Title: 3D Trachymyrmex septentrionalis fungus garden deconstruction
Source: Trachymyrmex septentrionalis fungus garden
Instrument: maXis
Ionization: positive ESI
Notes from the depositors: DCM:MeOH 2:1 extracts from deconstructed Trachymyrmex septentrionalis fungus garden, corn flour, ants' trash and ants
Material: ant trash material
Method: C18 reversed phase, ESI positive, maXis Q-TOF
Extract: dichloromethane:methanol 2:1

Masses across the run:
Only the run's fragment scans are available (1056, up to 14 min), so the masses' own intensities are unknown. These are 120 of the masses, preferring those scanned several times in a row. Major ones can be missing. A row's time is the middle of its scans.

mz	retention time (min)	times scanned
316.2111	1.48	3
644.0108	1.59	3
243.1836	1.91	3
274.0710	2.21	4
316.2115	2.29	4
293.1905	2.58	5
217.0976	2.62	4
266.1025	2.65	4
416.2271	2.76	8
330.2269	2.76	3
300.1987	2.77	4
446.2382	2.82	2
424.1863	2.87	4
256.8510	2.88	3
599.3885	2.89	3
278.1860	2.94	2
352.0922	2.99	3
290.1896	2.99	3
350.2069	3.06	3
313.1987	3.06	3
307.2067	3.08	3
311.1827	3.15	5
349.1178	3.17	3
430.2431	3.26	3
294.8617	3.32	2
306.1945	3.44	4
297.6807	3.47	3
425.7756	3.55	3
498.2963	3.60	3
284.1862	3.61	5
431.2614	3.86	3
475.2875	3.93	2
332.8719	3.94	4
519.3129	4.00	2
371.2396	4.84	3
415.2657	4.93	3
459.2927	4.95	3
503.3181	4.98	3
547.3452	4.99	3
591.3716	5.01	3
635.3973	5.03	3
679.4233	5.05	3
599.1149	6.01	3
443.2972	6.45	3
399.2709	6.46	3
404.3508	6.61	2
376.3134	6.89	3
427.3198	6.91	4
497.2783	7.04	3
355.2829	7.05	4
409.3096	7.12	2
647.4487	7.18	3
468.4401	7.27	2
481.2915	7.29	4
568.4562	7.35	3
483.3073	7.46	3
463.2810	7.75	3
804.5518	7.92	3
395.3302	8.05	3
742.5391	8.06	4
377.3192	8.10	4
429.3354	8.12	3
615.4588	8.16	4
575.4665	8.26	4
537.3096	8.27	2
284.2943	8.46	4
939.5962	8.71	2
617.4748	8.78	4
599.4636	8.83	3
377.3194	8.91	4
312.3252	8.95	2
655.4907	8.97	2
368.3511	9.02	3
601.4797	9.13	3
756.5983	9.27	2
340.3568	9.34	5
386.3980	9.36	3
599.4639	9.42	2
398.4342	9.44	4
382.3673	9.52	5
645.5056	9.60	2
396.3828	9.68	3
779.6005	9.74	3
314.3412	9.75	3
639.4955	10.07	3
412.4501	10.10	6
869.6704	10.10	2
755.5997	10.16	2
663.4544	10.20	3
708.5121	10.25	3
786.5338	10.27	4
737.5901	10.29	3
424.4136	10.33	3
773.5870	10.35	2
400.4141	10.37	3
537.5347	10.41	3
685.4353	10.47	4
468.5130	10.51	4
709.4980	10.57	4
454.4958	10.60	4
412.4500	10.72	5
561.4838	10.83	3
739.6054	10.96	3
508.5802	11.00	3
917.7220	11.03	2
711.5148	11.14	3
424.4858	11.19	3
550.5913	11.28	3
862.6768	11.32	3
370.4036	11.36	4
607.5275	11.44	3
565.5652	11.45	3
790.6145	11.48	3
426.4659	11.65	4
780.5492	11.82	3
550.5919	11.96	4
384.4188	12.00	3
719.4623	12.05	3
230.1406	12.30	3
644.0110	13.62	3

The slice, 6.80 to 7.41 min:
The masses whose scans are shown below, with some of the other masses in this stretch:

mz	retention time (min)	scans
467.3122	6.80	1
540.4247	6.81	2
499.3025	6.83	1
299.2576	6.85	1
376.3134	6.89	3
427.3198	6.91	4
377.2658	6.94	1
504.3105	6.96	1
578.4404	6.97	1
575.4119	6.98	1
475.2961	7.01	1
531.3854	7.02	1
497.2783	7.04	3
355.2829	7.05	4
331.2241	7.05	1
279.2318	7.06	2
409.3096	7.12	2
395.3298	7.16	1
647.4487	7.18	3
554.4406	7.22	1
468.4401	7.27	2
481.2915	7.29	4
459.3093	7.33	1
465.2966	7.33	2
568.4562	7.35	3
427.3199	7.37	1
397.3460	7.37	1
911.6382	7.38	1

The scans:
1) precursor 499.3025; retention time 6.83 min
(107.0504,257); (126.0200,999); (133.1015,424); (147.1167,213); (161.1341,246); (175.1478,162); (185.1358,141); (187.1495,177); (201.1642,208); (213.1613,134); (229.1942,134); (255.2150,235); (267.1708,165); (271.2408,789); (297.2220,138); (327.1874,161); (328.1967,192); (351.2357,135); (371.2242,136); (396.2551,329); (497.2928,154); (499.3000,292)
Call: Fragments with one fitting formula: 147.1167 C11H15+, 133.1015 C10H13+, 107.0504 C7H7O+. No confident formula. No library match.

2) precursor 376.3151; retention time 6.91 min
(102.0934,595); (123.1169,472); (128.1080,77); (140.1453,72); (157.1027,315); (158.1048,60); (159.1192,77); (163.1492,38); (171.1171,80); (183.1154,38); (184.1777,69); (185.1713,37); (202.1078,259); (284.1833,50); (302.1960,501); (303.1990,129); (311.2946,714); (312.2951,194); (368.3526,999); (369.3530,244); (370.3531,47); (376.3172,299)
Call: Fragments with one fitting formula: 171.1171 C13H15+, 157.1027 C12H13+, 128.1080 C7H14NO+, 123.1169 C9H15+. No confident formula. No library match.

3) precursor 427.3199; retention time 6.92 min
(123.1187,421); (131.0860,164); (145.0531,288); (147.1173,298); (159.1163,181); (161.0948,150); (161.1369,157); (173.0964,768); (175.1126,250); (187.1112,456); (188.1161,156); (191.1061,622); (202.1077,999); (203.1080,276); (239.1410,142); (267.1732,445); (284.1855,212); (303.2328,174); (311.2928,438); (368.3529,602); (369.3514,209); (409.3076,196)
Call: Ion C28H43O3+, likely [M+H]+ of C28H42O3; structure open.

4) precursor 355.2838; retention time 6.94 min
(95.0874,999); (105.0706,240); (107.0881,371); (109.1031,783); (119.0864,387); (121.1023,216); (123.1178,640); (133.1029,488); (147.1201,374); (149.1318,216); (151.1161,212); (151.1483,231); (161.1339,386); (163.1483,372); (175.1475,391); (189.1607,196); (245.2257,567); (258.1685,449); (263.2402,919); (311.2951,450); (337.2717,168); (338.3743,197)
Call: Composition C21H39O4+; not identified further. Much of the strong signal is not assigned to this ion.

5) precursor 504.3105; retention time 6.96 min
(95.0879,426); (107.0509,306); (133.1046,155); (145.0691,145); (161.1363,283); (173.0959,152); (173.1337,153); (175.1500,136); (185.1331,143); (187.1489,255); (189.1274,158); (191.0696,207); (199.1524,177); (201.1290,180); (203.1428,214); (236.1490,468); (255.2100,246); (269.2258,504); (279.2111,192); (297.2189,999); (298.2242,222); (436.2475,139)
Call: Losses from the precursor: C5H8 to 436.2475. Fragments with one fitting formula: 173.1337 C13H17+. No confident formula. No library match.

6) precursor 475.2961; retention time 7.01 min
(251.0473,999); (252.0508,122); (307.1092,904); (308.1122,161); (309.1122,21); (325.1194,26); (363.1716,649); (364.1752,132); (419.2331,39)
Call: Ion C28H44O4P+, likely [M+H]+ of C28H43O4P; structure open. Class: Organic phosphoric acids and derivatives.
Fragment ions:
- 251.0473 C12H12O4P+
- 307.1092 C16H20O4P+ loss of C12H24
- 363.1716 C20H28O4P+ loss of C8H16

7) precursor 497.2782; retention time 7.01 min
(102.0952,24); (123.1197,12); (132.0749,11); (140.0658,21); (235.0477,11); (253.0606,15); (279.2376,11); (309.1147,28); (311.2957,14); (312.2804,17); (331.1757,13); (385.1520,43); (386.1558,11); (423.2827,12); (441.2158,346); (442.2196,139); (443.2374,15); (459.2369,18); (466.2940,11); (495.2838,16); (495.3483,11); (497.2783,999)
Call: Comes out with scan 6, and together they fit one molecule, C28H43O4P, as [M+H]+ there and [M+Na]+ here. Going by this scan only: Tentatively Cc1c(C)c(S(=O)(=O)NC(N)=NCCCC(N)C(=O)OC(C)(C)C)c(C)c2c1OC(C)(C)CC2 (C24H40N4O5S, [M+H]+). This scan alone may not settle the call.
Fragment ions:
- 311.2957 C20H39O2+ loss of C4H2N4O3S
- 441.2158 C20H33N4O5S+ loss of C4H8
- 497.2783 C24H41N4O5S+ (precursor)
Candidates for C24H40N4O5S [M+H]+, with the chance of each:
- 0.54 Cc1c(C)c(S(=O)(=O)NC(N)=NCCCC(N)C(=O)OC(C)(C)C)c(C)c2c1OC(C)(C)CC2
- 0.46 other

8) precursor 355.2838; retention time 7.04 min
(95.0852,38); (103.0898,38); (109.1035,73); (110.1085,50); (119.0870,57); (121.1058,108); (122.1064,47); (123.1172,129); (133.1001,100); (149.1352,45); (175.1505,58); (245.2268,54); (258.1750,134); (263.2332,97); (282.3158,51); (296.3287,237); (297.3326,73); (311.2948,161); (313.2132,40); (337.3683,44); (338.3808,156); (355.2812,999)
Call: Losses from the precursor: CO2 to 311.2948. Fragments with one fitting formula: 123.1172 C9H15+, 95.0852 C7H11+. No confident formula. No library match.

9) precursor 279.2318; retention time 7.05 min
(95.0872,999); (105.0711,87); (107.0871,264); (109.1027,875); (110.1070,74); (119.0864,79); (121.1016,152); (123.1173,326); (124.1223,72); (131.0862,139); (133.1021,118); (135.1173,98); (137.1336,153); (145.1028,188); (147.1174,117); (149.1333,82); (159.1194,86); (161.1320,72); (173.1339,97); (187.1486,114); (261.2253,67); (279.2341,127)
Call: Composition C18H31O2+; not identified further. This scan alone may not settle the call.

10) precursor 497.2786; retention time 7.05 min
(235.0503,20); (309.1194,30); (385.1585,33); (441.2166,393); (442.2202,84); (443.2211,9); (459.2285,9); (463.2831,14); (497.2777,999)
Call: Appears at about the same time as scan 6, and together they fit one molecule, C28H43O4P, as [M+H]+ there and [M+Na]+ here. Without that clue: Tentatively Cc1c(C)c(S(=O)(=O)NC(N)=NCCCC(N)C(=O)OC(C)(C)C)c(C)c2c1OC(C)(C)CC2 (C24H40N4O5S, [M+H]+). This scan alone may not settle the call.
Fragment ions:
- 309.1194 C13H17N4O5+ loss of C11H24S
- 441.2166 C20H33N4O5S+ loss of C4H8
- 497.2777 C24H41N4O5S+ (precursor)
Candidates for C24H40N4O5S [M+H]+, with the chance of each:
- 0.54 Cc1c(C)c(S(=O)(=O)NC(N)=NCCCC(N)C(=O)OC(C)(C)C)c(C)c2c1OC(C)(C)CC2
- 0.46 other

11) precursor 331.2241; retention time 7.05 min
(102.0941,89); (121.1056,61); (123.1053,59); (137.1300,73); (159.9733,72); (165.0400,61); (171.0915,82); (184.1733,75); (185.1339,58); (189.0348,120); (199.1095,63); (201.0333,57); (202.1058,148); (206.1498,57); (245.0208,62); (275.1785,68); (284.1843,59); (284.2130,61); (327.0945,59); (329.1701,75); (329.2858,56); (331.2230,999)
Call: Ion formula probably C19H32NaO3+. This ion alone may not settle the call.

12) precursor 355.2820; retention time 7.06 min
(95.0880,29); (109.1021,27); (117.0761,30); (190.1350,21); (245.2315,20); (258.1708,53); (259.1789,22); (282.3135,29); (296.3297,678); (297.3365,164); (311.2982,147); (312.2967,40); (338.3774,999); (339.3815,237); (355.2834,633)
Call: Composition C21H39O4+; not identified further. This scan alone may not settle the call. Much of the strong signal is not assigned to this ion.

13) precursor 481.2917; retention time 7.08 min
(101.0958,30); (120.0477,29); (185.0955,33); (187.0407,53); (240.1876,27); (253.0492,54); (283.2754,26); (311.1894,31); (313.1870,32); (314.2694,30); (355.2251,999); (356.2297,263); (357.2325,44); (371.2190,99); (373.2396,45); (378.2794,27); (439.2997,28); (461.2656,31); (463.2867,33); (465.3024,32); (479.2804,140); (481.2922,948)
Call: Ion C28H42NaO5+, likely [M+Na]+ of C28H42O5; structure open.
Fragment ions:
- 187.0407 C11H7O3+
- 355.2251 C21H32NaO3+ loss of C7H10O2
- 371.2190 C21H32NaO4+ loss of C7H10O
- 373.2396 C23H33O4+ loss of C5H9NaO
- 481.2922 C28H42NaO5+ (precursor)

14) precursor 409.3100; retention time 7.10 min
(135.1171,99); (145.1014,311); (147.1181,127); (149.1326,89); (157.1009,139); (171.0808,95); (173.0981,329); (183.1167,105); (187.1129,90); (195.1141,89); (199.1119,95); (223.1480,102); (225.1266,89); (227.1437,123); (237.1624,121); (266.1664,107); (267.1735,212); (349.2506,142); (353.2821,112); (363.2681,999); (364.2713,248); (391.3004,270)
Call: Ion formula probably C28H41O2+. This scan alone may not settle the call.
Fragment ions:
- 135.1171 C10H15+
- 145.1014 C11H13+
- 147.1181 C11H15+
- 149.1326 C11H17+
- 157.1009 C12H13+
- 171.0808 C12H11O+
- 183.1167 C14H15+
- 187.1129 C13H15O+
- 199.1119 C14H15O+
- 223.1480 C17H19+ loss of C11H22O2
- 225.1266 C16H17O+ loss of C12H24O
- 227.1437 C16H19O+ loss of C12H22O
- 266.1664 C19H22O+•
- 267.1735 C19H23O+ loss of C9H18O
- 363.2681 C26H35O+ loss of C2H6O
- 391.3004 C28H39O+ loss of H2O

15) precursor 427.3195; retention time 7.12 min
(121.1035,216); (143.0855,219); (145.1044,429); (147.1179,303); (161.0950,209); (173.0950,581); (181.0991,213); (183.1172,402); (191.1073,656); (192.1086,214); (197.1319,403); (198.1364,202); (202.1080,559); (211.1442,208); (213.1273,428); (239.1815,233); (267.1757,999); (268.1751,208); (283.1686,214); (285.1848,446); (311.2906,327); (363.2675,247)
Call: Composition C28H43O3+; not identified further. Class: Steroids and steroid derivatives.
Fragment ions:
- 143.0855 C11H11+
- 147.1179 C11H15+
- 183.1172 C14H15+
- 191.1073 C12H15O2+
- 197.1319 C15H17+
- 213.1273 C15H17O+
- 239.1815 C18H23+ loss of C10H20O3
- 267.1757 C19H23O+ loss of C9H20O2
- 283.1686 C19H23O2+ loss of C9H20O
- 285.1848 C19H25O2+ loss of C9H18O
- 363.2675 C26H35O+

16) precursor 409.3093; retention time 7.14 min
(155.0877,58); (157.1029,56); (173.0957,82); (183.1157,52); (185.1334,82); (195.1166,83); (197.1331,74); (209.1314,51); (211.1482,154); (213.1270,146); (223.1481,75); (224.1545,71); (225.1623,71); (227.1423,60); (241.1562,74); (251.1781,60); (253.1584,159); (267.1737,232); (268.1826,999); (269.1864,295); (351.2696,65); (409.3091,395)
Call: Ion formula probably C28H41O2+.
Fragment ions:
- 173.0957 C12H13O+
- 185.1334 C14H17+
- 195.1166 C15H15+
- 197.1331 C15H17+
- 211.1482 C16H19+ loss of C12H22O2
- 213.1270 C15H17O+ loss of C13H24O
- 223.1481 C17H19+ loss of C11H22O2
- 227.1423 C16H19O+ loss of C12H22O
- 253.1584 C18H21O+ loss of C10H20O
- 267.1737 C19H23O+ loss of C9H18O
- 268.1826 C19H24O+•
- 351.2696 C25H35O+ loss of C3H6O
- 409.3091 C28H41O2+ (precursor)

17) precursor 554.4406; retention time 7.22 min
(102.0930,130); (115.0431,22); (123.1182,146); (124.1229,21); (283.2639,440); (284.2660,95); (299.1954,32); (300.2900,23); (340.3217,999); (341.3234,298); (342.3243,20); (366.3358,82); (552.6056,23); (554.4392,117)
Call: Composition C32H60NO6+; not identified further. Class: Fatty Acyls.
Fragment ions:
- 123.1182 C9H15+
- 283.2639 C18H35O2+
- 340.3217 C21H42NO2+
- 366.3358 C23H44NO2+ loss of C9H16O4
- 554.4392 C32H60NO6+ (precursor)

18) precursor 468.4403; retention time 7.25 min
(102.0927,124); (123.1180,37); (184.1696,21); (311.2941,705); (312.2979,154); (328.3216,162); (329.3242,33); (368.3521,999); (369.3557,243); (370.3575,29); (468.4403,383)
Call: Tentatively CCCCCCCCCCCCCCCCCC(=O)OCCN1C(C)(C)CC(O)CC1(C)C or a related isomer (C29H57NO3, [M+H]+). Class: Fatty Acyls.
Fragment ions:
- 102.0927 C5H12NO+
- 311.2941 C20H39O2+ loss of C9H19NO
- 328.3216 C20H42NO2+ loss of C9H16O
- 368.3521 C23H46NO2+ loss of C6H12O
- 468.4403 C29H58NO3+ (precursor)

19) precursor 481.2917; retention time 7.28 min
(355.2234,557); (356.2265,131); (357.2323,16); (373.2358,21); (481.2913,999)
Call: Ion C28H42NaO5+, likely [M+Na]+ of C28H42O5; structure open.
Fragment ions:
- 355.2234 C21H32NaO3+ loss of C7H10O2
- 481.2913 C28H42NaO5+ (precursor)

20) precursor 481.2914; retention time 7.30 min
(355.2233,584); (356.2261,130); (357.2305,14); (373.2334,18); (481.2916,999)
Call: Ion C28H42NaO5+, likely [M+Na]+ of C28H42O5; structure open. Class: Prenol lipids. This scan alone may not settle the call.
Fragment ions:
- 355.2233 C21H32NaO3+ loss of C7H10O2
- 481.2916 C28H42NaO5+ (precursor)
Candidates for C28H42O5 [M+Na]+, with the chance of each:
- 0.29 Chaxine B, CC(C)C(C)C=CC(C)C1CCC2C(=CC(=O)OC3(C)CCC(O)CC3=O)C(=O)CCC21C
- 0.04 CC(C)C(C)C=CC(C)C1CCC2C(=CC(=O)OC3CCC(C)(O)C(=O)C3)C(=O)CCC21C
- 0.67 other

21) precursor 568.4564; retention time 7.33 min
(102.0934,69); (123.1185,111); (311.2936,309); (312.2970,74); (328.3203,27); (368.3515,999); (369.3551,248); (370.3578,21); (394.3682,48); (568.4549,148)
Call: Ion C33H62NO6+, likely [M+H]+ of C33H61NO6; structure open.
Fragment ions:
- 311.2936 C20H39O2+
- 368.3515 C23H46NO2+
- 394.3682 C25H48NO2+ loss of C8H14O4
- 568.4549 C33H62NO6+ (precursor)
Candidates for C33H61NO6 [M+H]+, with the chance of each:
- 0.21 CCCCCCCCCCCCCCCCCC(=O)OCCN1C(C)(C)CC(OC(=O)CCC(=O)O)CC1(C)C (in silico)
- 0.79 other

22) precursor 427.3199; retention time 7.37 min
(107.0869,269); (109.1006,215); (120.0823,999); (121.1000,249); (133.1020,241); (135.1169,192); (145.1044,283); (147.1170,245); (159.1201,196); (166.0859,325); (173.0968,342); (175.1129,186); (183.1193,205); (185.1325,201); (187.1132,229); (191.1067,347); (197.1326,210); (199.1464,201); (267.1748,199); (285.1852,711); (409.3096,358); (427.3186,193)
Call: Losses from the precursor: H2O to 409.3096. Fragments with one fitting formula: 147.1170 C11H15+, 135.1169 C10H15+, 133.1020 C10H13+, 107.0869 C8H11+. No confident formula. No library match.

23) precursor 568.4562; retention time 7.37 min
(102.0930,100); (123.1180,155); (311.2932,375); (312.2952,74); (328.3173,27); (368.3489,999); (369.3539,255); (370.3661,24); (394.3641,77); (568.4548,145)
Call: Ion formula probably C33H62NO6+. This scan alone may not settle the call.

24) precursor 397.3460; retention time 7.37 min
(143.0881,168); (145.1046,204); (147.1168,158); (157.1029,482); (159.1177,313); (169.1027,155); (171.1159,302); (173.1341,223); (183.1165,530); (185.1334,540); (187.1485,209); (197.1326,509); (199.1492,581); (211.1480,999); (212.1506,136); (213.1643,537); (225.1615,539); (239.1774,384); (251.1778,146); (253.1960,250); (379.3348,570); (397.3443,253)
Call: Composition C28H45O+; not identified further. Class: Steroids and steroid derivatives.
Fragment ions:
- 147.1168 C11H15+
- 159.1177 C12H15+
- 169.1027 C13H13+
- 173.1341 C13H17+
- 183.1165 C14H15+
- 185.1334 C14H17+
- 187.1485 C14H19+
- 197.1326 C15H17+
- 199.1492 C15H19+ loss of C13H26O
- 211.1480 C16H19+ loss of C12H26O
- 213.1643 C16H21+ loss of C12H24O
- 253.1960 C19H25+ loss of C9H20O
- 379.3348 C28H43+ loss of H2O
- 397.3443 C28H45O+ (precursor)

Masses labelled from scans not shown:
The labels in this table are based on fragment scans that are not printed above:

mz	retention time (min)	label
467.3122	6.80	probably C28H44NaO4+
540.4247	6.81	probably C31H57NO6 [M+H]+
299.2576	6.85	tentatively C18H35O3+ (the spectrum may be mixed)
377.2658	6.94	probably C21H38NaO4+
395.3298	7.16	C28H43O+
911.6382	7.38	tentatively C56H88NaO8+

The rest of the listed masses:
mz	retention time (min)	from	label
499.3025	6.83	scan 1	no label
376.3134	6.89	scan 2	no label
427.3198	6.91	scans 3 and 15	probably C28H42O3 [M+H]+
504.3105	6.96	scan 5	no label
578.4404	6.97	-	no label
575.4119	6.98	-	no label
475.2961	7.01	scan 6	probably C28H43O4P [M+H]+
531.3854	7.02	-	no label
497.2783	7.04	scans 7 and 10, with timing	tentatively Cc1c(C)c(S(=O)(=O)NC(N)=NCCCC(N)C(=O)OC(C)(C)C)c(C)c2c1OC(C)(C)CC2, C24H40N4O5S [M+H]+, though it may just be [M+Na]+ of the molecule that gives 475.2961 (C28H43O4P)
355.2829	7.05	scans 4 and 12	probably C21H39O4+ (the spectrum may be mixed)
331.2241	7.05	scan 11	tentatively C19H32NaO3+
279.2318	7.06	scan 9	probably C18H31O2+
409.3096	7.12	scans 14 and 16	tentatively C28H41O2+
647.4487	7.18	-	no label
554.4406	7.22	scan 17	C32H60NO6+
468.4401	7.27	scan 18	tentatively CCCCCCCCCCCCCCCCCC(=O)OCCN1C(C)(C)CC(O)CC1(C)C or an isomer, C29H57NO3 [M+H]+, usually a lab contaminant
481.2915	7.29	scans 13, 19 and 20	probably C28H42O5 [M+Na]+
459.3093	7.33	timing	probably [M+H]+ of the molecule that gives 481.2915 (C28H42O5)
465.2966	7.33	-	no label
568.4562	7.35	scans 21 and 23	probably C33H61NO6 [M+H]+
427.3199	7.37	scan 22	no label
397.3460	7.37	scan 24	C28H45O+

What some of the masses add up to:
- At 7.29 min, 2 masses probably come from one molecule, C28H42O5: 481.2915 [M+Na]+ and 459.3093 [M+H]+.